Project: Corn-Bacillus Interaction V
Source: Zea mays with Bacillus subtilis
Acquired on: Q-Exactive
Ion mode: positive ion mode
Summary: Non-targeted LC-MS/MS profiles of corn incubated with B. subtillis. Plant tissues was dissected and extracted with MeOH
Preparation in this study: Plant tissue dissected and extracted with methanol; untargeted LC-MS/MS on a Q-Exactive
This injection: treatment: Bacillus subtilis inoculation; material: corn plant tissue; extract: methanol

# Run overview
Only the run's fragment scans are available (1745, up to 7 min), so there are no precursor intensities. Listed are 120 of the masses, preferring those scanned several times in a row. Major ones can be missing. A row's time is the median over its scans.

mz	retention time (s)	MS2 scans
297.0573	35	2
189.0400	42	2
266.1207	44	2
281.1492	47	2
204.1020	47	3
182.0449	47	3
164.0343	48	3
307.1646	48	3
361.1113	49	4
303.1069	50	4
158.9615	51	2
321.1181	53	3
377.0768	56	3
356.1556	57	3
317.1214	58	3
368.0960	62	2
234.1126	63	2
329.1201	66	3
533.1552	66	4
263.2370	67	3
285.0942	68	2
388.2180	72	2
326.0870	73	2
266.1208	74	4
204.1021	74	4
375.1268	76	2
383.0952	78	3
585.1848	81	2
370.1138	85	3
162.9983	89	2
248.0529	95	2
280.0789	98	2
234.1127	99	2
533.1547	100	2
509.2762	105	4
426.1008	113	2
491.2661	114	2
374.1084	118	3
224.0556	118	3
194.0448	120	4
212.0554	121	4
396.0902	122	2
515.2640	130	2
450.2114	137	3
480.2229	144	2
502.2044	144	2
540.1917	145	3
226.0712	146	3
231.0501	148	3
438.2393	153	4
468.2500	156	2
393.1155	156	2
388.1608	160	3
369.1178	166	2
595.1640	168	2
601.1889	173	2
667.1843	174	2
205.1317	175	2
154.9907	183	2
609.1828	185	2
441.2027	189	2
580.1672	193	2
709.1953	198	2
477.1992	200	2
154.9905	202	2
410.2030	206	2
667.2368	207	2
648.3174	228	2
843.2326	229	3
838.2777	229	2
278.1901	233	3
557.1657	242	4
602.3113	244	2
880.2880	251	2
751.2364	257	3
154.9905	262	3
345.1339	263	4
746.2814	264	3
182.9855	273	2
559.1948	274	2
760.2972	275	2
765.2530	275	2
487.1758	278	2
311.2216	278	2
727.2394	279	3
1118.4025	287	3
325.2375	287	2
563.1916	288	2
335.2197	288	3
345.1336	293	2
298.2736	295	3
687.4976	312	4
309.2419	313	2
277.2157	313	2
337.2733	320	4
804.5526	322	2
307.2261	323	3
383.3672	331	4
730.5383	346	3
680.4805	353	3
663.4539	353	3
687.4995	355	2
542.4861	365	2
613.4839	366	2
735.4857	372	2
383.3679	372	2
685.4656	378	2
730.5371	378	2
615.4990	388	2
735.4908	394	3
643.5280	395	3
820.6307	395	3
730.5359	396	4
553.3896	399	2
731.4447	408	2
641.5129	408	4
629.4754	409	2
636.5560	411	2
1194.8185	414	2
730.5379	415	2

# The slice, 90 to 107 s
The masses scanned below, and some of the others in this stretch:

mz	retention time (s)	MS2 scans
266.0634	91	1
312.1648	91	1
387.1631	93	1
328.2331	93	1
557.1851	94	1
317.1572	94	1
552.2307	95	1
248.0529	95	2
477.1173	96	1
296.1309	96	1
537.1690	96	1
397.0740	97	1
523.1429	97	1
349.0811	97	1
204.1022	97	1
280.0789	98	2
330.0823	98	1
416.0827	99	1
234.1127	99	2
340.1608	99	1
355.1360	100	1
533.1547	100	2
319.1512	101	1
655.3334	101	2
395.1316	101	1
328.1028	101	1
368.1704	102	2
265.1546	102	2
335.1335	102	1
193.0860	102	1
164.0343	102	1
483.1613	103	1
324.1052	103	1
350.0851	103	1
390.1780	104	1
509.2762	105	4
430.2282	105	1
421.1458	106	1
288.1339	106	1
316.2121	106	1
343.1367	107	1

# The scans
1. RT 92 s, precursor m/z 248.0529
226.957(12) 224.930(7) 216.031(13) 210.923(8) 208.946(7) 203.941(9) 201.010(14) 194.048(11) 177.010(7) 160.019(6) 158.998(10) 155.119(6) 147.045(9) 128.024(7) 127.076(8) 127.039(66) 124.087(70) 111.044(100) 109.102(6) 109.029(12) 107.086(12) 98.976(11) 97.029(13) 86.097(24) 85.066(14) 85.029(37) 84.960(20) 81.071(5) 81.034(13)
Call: Likely formula C10H11NO5 ([M+Na]+, ion C10H11NNaO5+). Another ion of the same compound would help confirm this.
Peak formulas, by exact mass:
  127.076 = C7H11O2+
  127.039 = C6H7O3+
  111.044 = C6H7O2+
  109.029 = C6H5O2+
  107.086 = C8H11+
  97.029 = C5H5O2+
  85.066 = C5H9O+
  85.029 = C4H5O2+
  81.071 = C6H9+
  81.034 = C5H5O+

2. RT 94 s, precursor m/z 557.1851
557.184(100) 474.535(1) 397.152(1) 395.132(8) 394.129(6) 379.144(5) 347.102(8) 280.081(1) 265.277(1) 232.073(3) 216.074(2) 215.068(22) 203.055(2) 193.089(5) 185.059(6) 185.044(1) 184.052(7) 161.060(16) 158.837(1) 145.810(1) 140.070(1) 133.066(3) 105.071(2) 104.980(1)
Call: Tentative: 3-[4-(beta-D-Glucopyranosyloxy)-3,5-dimethoxyphenyl]-2-propen-1-yl beta-D-glucopyranoside (C23H34O14, [M+Na]+), COc1cc(C=CCOC2OC(CO)C(O)C(O)C2O)cc(OC)c1OC1OC(CO)C(O)C(O)C1O, or a close isomer. Compound class: Organic oxygen compounds > Organooxygen compounds.
Peak formulas, by exact mass:
  557.184 = C23H34NaO14+ (precursor)
  395.132 = C17H24NaO9+
  379.144 = C12H27O13+
  215.068 = C11H12NaO3+
  203.055 = C8H11O6+
  184.052 = C12H8O2+•
  161.060 = C10H9O2+
  133.066 = C9H9O+
  105.071 = C8H9+

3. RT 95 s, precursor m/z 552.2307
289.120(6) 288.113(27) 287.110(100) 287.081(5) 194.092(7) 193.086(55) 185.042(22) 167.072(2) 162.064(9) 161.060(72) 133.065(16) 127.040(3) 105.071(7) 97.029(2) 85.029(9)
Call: Appears at about the same time as scan 2, and the two masses fit one molecule, C23H34O14, as [M+Na]+ there and [M+NH4]+ here. So this ion is probably C23H38NO14+.

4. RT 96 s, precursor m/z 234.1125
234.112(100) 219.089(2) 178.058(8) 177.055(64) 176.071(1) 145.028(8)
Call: The ion is C13H16NO3+.
Peak formulas, by exact mass:
  234.112 = C13H16NO3+ (precursor)
  177.055 = C10H9O3+ loss of C3H7N
  145.028 = C9H5O2+ loss of C4H11NO

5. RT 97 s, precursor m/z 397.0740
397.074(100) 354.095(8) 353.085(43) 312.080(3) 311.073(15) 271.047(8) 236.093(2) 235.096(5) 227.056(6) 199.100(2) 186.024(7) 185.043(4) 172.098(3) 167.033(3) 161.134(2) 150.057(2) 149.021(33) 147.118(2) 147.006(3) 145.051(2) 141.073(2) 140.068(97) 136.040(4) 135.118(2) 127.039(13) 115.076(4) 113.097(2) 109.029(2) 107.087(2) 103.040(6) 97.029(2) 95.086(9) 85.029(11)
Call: Likely formula C15H18O11 ([M+Na]+, ion C15H18NaO11+). This scan alone may not settle the call.
Structure candidates for C15H18O11 [M+Na]+, most likely first:
  Cc1occc(=O)c1OC1OC(COC(=O)CC(=O)O)C(O)C(O)C1O (in silico) 0.14
  none of these 0.86
Peak formulas, by exact mass:
  397.074 = C15H18NaO11+ (precursor)
  353.085 = C14H18NaO9+ loss of CO2
  311.073 = C12H16NaO8+ loss of C3H2O3
  235.096 = C13H15O4+
  149.021 = C6H6NaO3+
  127.039 = C6H7O3+
  103.040 = C4H7O3+
  95.086 = C7H11+
  85.029 = C4H5O2+

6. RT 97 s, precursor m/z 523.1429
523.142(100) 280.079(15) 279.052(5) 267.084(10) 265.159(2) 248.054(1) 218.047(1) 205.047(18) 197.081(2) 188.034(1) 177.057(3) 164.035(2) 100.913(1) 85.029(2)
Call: Best ion formula, uncertain: C22H28NaO13+. This scan alone may not settle the call.
Peak formulas, by exact mass:
  523.142 = C22H28NaO13+ (precursor)
  267.084 = C11H16NaO6+
  265.159 = C19H21O+
  205.047 = C9H10NaO4+
  197.081 = C10H13O4+
  85.029 = C4H5O2+

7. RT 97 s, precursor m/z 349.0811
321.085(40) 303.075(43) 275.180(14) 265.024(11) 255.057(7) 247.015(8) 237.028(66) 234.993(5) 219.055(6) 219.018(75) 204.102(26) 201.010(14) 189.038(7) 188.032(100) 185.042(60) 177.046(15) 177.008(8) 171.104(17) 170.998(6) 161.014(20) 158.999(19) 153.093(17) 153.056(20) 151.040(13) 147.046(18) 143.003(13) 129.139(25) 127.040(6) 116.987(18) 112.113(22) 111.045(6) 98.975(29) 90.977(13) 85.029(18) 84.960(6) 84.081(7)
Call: Likely metal adduct ion.

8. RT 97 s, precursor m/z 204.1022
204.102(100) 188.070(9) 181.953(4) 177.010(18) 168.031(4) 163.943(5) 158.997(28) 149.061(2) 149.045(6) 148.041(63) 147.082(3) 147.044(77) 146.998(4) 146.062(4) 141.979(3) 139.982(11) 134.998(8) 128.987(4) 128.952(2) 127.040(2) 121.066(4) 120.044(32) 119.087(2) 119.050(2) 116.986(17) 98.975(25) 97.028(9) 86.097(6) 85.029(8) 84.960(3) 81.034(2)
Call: Best ion formula, uncertain: C12H14NO2+.

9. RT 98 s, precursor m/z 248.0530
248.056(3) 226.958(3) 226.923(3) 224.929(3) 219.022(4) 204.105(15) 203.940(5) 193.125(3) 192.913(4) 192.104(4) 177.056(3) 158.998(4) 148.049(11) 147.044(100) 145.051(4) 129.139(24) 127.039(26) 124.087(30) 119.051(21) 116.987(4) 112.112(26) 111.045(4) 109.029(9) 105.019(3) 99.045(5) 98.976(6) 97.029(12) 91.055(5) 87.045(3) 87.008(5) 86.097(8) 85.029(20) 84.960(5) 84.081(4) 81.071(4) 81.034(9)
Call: Likely formula C10H11NO5 ([M+Na]+, ion C10H11NNaO5+). Another ion of the same compound would help confirm this.
Peak formulas, by exact mass:
  248.056 = C10H11NNaO5+ (precursor)
  147.044 = C9H7O2+
  127.039 = C6H7O3+
  111.045 = C6H7O2+
  109.029 = C6H5O2+
  99.045 = C5H7O2+
  97.029 = C5H5O2+
  91.055 = C7H7+
  87.008 = C3H3O3+
  85.029 = C4H5O2+
  81.034 = C5H5O+

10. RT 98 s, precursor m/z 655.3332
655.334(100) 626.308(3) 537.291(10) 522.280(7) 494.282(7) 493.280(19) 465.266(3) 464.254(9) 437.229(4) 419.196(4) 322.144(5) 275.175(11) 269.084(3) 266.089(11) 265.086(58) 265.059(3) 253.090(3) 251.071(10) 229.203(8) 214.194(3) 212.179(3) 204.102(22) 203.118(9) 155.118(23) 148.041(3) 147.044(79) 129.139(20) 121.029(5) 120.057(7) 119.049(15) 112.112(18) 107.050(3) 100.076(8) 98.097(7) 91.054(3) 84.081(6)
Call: Likely formula C34H46N4O9 ([M+H]+, ion C34H47N4O9+).
Peak formulas, by exact mass:
  655.334 = C34H47N4O9+ (precursor)
  626.308 = C33H44N3O9+ loss of CH3N
  537.291 = C26H41N4O8+
  522.280 = C26H40N3O8+
  464.254 = C27H34N3O4+
  437.229 = C22H33N2O7+
  419.196 = C25H27N2O4+
  322.144 = C20H20NO3+
  275.175 = C16H23N2O2+
  265.086 = C17H13O3+
  251.071 = C16H11O3+
  229.203 = C11H25N4O+
  204.102 = C12H14NO2+
  203.118 = C12H15N2O+
  155.118 = C8H15N2O+
  147.044 = C9H7O2+
  129.139 = C7H17N2+
  121.029 = C7H5O2+
  119.049 = C8H7O+
  112.112 = C7H14N+
  100.076 = C5H10NO+
  98.097 = C6H12N+
  91.054 = C7H7+
  84.081 = C5H10N+

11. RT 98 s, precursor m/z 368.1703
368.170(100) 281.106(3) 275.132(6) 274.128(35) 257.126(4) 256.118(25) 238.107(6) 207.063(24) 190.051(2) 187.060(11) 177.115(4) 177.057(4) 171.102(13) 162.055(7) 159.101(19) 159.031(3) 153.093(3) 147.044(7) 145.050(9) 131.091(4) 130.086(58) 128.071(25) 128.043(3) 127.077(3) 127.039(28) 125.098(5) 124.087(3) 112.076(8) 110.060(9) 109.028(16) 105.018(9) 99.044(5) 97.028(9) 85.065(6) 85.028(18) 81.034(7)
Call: Best ion formula, uncertain: C18H26NO7+. This scan alone may not settle the call.
Peak formulas, by exact mass:
  368.170 = C18H26NO7+ (precursor)
  274.128 = C12H20NO6+ loss of C6H6O
  256.118 = C12H18NO5+
  238.107 = C12H16NO4+
  187.060 = C8H11O5+
  171.102 = C9H15O3+
  162.055 = C9H8NO2+
  159.101 = C8H15O3+
  147.044 = C9H7O2+
  145.050 = C6H9O4+
  130.086 = C6H12NO2+
  128.071 = C6H10NO2+
  127.039 = C6H7O3+
  112.076 = C6H10NO+
  110.060 = C6H8NO+
  109.028 = C6H5O2+
  105.018 = C3H5O4+
  99.044 = C5H7O2+
  97.028 = C5H5O2+
  85.065 = C5H9O+
  85.028 = C4H5O2+
  81.034 = C5H5O+

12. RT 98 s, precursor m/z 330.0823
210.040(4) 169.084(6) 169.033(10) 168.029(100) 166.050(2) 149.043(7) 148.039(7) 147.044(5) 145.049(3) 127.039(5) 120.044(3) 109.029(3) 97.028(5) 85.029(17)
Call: Likely formula C13H15NO9 ([M+H]+, ion C13H16NO9+).
Peak formulas, by exact mass:
  210.040 = C9H8NO5+
  168.029 = C7H6NO4+
  148.039 = C8H6NO2+
  147.044 = C9H7O2+
  127.039 = C6H7O3+
  97.028 = C5H5O2+
  85.029 = C4H5O2+

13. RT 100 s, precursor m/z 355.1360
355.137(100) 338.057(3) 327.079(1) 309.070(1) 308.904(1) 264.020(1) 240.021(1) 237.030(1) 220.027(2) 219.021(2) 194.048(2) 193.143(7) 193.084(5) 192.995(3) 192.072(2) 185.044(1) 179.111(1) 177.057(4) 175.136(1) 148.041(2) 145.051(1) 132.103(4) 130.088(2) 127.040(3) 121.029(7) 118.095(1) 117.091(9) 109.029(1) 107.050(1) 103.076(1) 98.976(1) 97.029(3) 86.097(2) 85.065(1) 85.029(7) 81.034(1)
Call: Probably not a sample metabolite as such: calcium adduct ion, CaC15H27N2O3S+.

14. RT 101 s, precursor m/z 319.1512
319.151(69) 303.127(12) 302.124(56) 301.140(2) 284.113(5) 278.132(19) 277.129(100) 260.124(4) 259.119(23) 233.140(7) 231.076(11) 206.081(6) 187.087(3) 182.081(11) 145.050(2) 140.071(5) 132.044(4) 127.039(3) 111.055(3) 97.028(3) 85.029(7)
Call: Best ion formula, uncertain: C14H19N6O3+.
Peak formulas, by exact mass:
  319.151 = C14H19N6O3+ (precursor)
  302.124 = C14H16N5O3+ loss of NH3
  284.113 = C14H14N5O2+ loss of H2O + NH3
  277.129 = C13H17N4O3+ loss of CH2N2
  259.119 = C13H15N4O2+ loss of CH4N2O
  233.140 = C12H17N4O+ loss of C2H2N2O2
  231.076 = C12H11N2O3+ loss of C2H8N4
  206.081 = C11H12NO3+
  182.081 = C9H12NO3+
  140.071 = C7H10NO2+
  132.044 = C8H6NO+
  85.029 = C4H5O2+

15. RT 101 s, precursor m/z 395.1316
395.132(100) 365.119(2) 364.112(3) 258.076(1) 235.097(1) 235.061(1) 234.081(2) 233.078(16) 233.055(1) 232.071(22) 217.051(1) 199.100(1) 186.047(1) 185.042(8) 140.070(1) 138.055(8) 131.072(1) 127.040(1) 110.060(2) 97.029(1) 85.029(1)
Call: [M+Na]+ of C17H24O9; probably Syringin, COc1cc(C=CCO)cc(OC)c1OC1OC(CO)C(O)C(O)C1O or a near isomer. Class: Organooxygen compounds.
Peak formulas, by exact mass:
  395.132 = C17H24NaO9+ (precursor)
  364.112 = C16H21NaO8+•
  233.078 = C11H14NaO4+
  232.071 = C11H13NaO4+•
  217.051 = C12H9O4+
  185.042 = C6H10NaO5+

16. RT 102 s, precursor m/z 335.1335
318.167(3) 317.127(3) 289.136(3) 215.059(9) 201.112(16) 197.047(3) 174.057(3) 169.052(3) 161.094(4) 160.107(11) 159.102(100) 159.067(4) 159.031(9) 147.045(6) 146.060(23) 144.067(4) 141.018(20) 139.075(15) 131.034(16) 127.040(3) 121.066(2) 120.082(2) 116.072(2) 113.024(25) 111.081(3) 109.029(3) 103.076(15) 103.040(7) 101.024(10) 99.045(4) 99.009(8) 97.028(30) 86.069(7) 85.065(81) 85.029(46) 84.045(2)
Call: The ion is C14H23O9+.
Peak formulas, by exact mass:
  201.112 = C10H17O4+
  159.102 = C8H15O3+
  141.018 = C6H5O4+
  139.075 = C8H11O2+
  131.034 = C5H7O4+
  113.024 = C5H5O3+
  103.076 = C5H11O2+
  103.040 = C4H7O3+
  99.009 = C4H3O3+
  97.028 = C5H5O2+
  85.065 = C5H9O+
  85.029 = C4H5O2+

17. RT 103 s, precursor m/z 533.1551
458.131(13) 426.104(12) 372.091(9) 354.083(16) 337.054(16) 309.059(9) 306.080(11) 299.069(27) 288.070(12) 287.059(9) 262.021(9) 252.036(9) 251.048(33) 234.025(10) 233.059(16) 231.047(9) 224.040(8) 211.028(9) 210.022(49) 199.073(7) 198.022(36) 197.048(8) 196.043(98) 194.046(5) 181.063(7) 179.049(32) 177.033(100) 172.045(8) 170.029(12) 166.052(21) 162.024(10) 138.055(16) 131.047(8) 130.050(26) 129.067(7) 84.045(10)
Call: Likely formula C20H28N4O11S ([M+H]+, ion C20H29N4O11S+). Class: Carboxylic acids and derivatives.
Peak formulas, by exact mass:
  458.131 = C14H26N4O11S+•
  426.104 = C18H20NO11+
  306.080 = C15H16NO4S+
  299.069 = C12H15N2O5S+
  288.070 = C15H14NO3S+
  252.036 = C7H10NO9+
  234.025 = C7H8NO8+
  224.040 = C6H10NO8+
  210.022 = C9H8NO3S+
  198.022 = C8H8NO3S+
  196.043 = C9H10NO2S+
  172.045 = C3H10NO7+
  170.029 = C3H8NO7+
  162.024 = C8H6N2S+•
  138.055 = C7H8NO2+
  130.050 = C5H8NO3+
  129.067 = C5H9N2O2+
  84.045 = C4H6NO+

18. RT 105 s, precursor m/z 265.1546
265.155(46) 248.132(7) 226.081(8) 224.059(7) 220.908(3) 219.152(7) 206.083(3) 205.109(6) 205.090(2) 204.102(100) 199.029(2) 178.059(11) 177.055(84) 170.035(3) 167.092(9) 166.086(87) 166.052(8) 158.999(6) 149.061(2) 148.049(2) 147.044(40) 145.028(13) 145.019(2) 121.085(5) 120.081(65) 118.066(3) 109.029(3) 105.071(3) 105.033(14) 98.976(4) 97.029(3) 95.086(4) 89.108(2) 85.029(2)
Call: Likely formula C14H20N2O3 ([M+H]+, ion C14H21N2O3+). Class: Carboxylic acids and derivatives.
Peak formulas, by exact mass:
  265.155 = C14H21N2O3+ (precursor)
  204.102 = C12H14NO2+ loss of C2H7NO
  177.055 = C10H9O3+ loss of C4H12N2
  166.086 = C9H12NO2+ loss of C5H9NO
  147.044 = C9H7O2+
  145.028 = C9H5O2+
  120.081 = C8H10N+
  105.033 = C7H5O+

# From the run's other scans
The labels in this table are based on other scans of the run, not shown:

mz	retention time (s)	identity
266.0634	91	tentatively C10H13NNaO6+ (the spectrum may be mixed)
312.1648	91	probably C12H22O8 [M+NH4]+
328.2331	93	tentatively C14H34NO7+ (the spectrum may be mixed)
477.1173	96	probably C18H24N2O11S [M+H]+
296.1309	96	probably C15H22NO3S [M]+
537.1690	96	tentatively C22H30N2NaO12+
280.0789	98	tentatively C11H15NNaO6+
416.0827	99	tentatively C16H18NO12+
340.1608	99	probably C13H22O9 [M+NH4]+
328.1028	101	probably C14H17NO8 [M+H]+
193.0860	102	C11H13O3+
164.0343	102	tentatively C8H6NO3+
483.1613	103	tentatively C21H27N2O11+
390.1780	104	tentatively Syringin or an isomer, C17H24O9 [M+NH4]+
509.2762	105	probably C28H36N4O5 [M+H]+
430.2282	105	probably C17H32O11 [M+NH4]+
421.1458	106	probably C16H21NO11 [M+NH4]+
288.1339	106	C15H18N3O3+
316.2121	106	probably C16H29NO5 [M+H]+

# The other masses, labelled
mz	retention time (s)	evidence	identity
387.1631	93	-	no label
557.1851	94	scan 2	tentatively 3-[4-(beta-D-Glucopyranosyloxy)-3,5-dimethoxyphenyl]-2-propen-1-yl beta-D-glucopyranoside or an isomer, C23H34O14 [M+Na]+
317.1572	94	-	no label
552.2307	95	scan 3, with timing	probably [M+NH4]+ of the molecule that gives 557.1851 (C23H34O14)
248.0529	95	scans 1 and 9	probably C10H11NO5 [M+Na]+
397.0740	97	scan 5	probably C15H18O11 [M+Na]+
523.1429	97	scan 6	tentatively C22H28NaO13+
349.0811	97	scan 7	probably a metal adduct ion
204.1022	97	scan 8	tentatively C12H14NO2+
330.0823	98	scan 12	probably C13H15NO9 [M+H]+
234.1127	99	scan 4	C13H16NO3+
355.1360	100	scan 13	probably a calcium adduct ion
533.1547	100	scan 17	probably C20H28N4O11S [M+H]+
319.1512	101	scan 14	tentatively C14H19N6O3+
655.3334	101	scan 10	probably C34H46N4O9 [M+H]+
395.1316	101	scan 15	likely Syringin or an isomer, C17H24O9 [M+Na]+
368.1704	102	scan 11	tentatively C18H26NO7+
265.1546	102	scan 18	probably C14H20N2O3 [M+H]+
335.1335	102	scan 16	C14H23O9+
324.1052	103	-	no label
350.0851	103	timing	probably [M+Na]+ of the molecule that gives 328.1028 (C14H17NO8)
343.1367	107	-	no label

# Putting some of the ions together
- At 94 s, 2 masses probably come from one molecule, tentatively 3-[4-(beta-D-Glucopyranosyloxy)-3,5-dimethoxyphenyl]-2-propen-1-yl beta-D-glucopyranoside or an isomer (C23H34O14): 557.1851 [M+Na]+ and 552.2307 [M+NH4]+.
- At 101 s, 2 masses probably come from one molecule, C14H17NO8: 328.1028 [M+H]+ and 350.0851 [M+Na]+.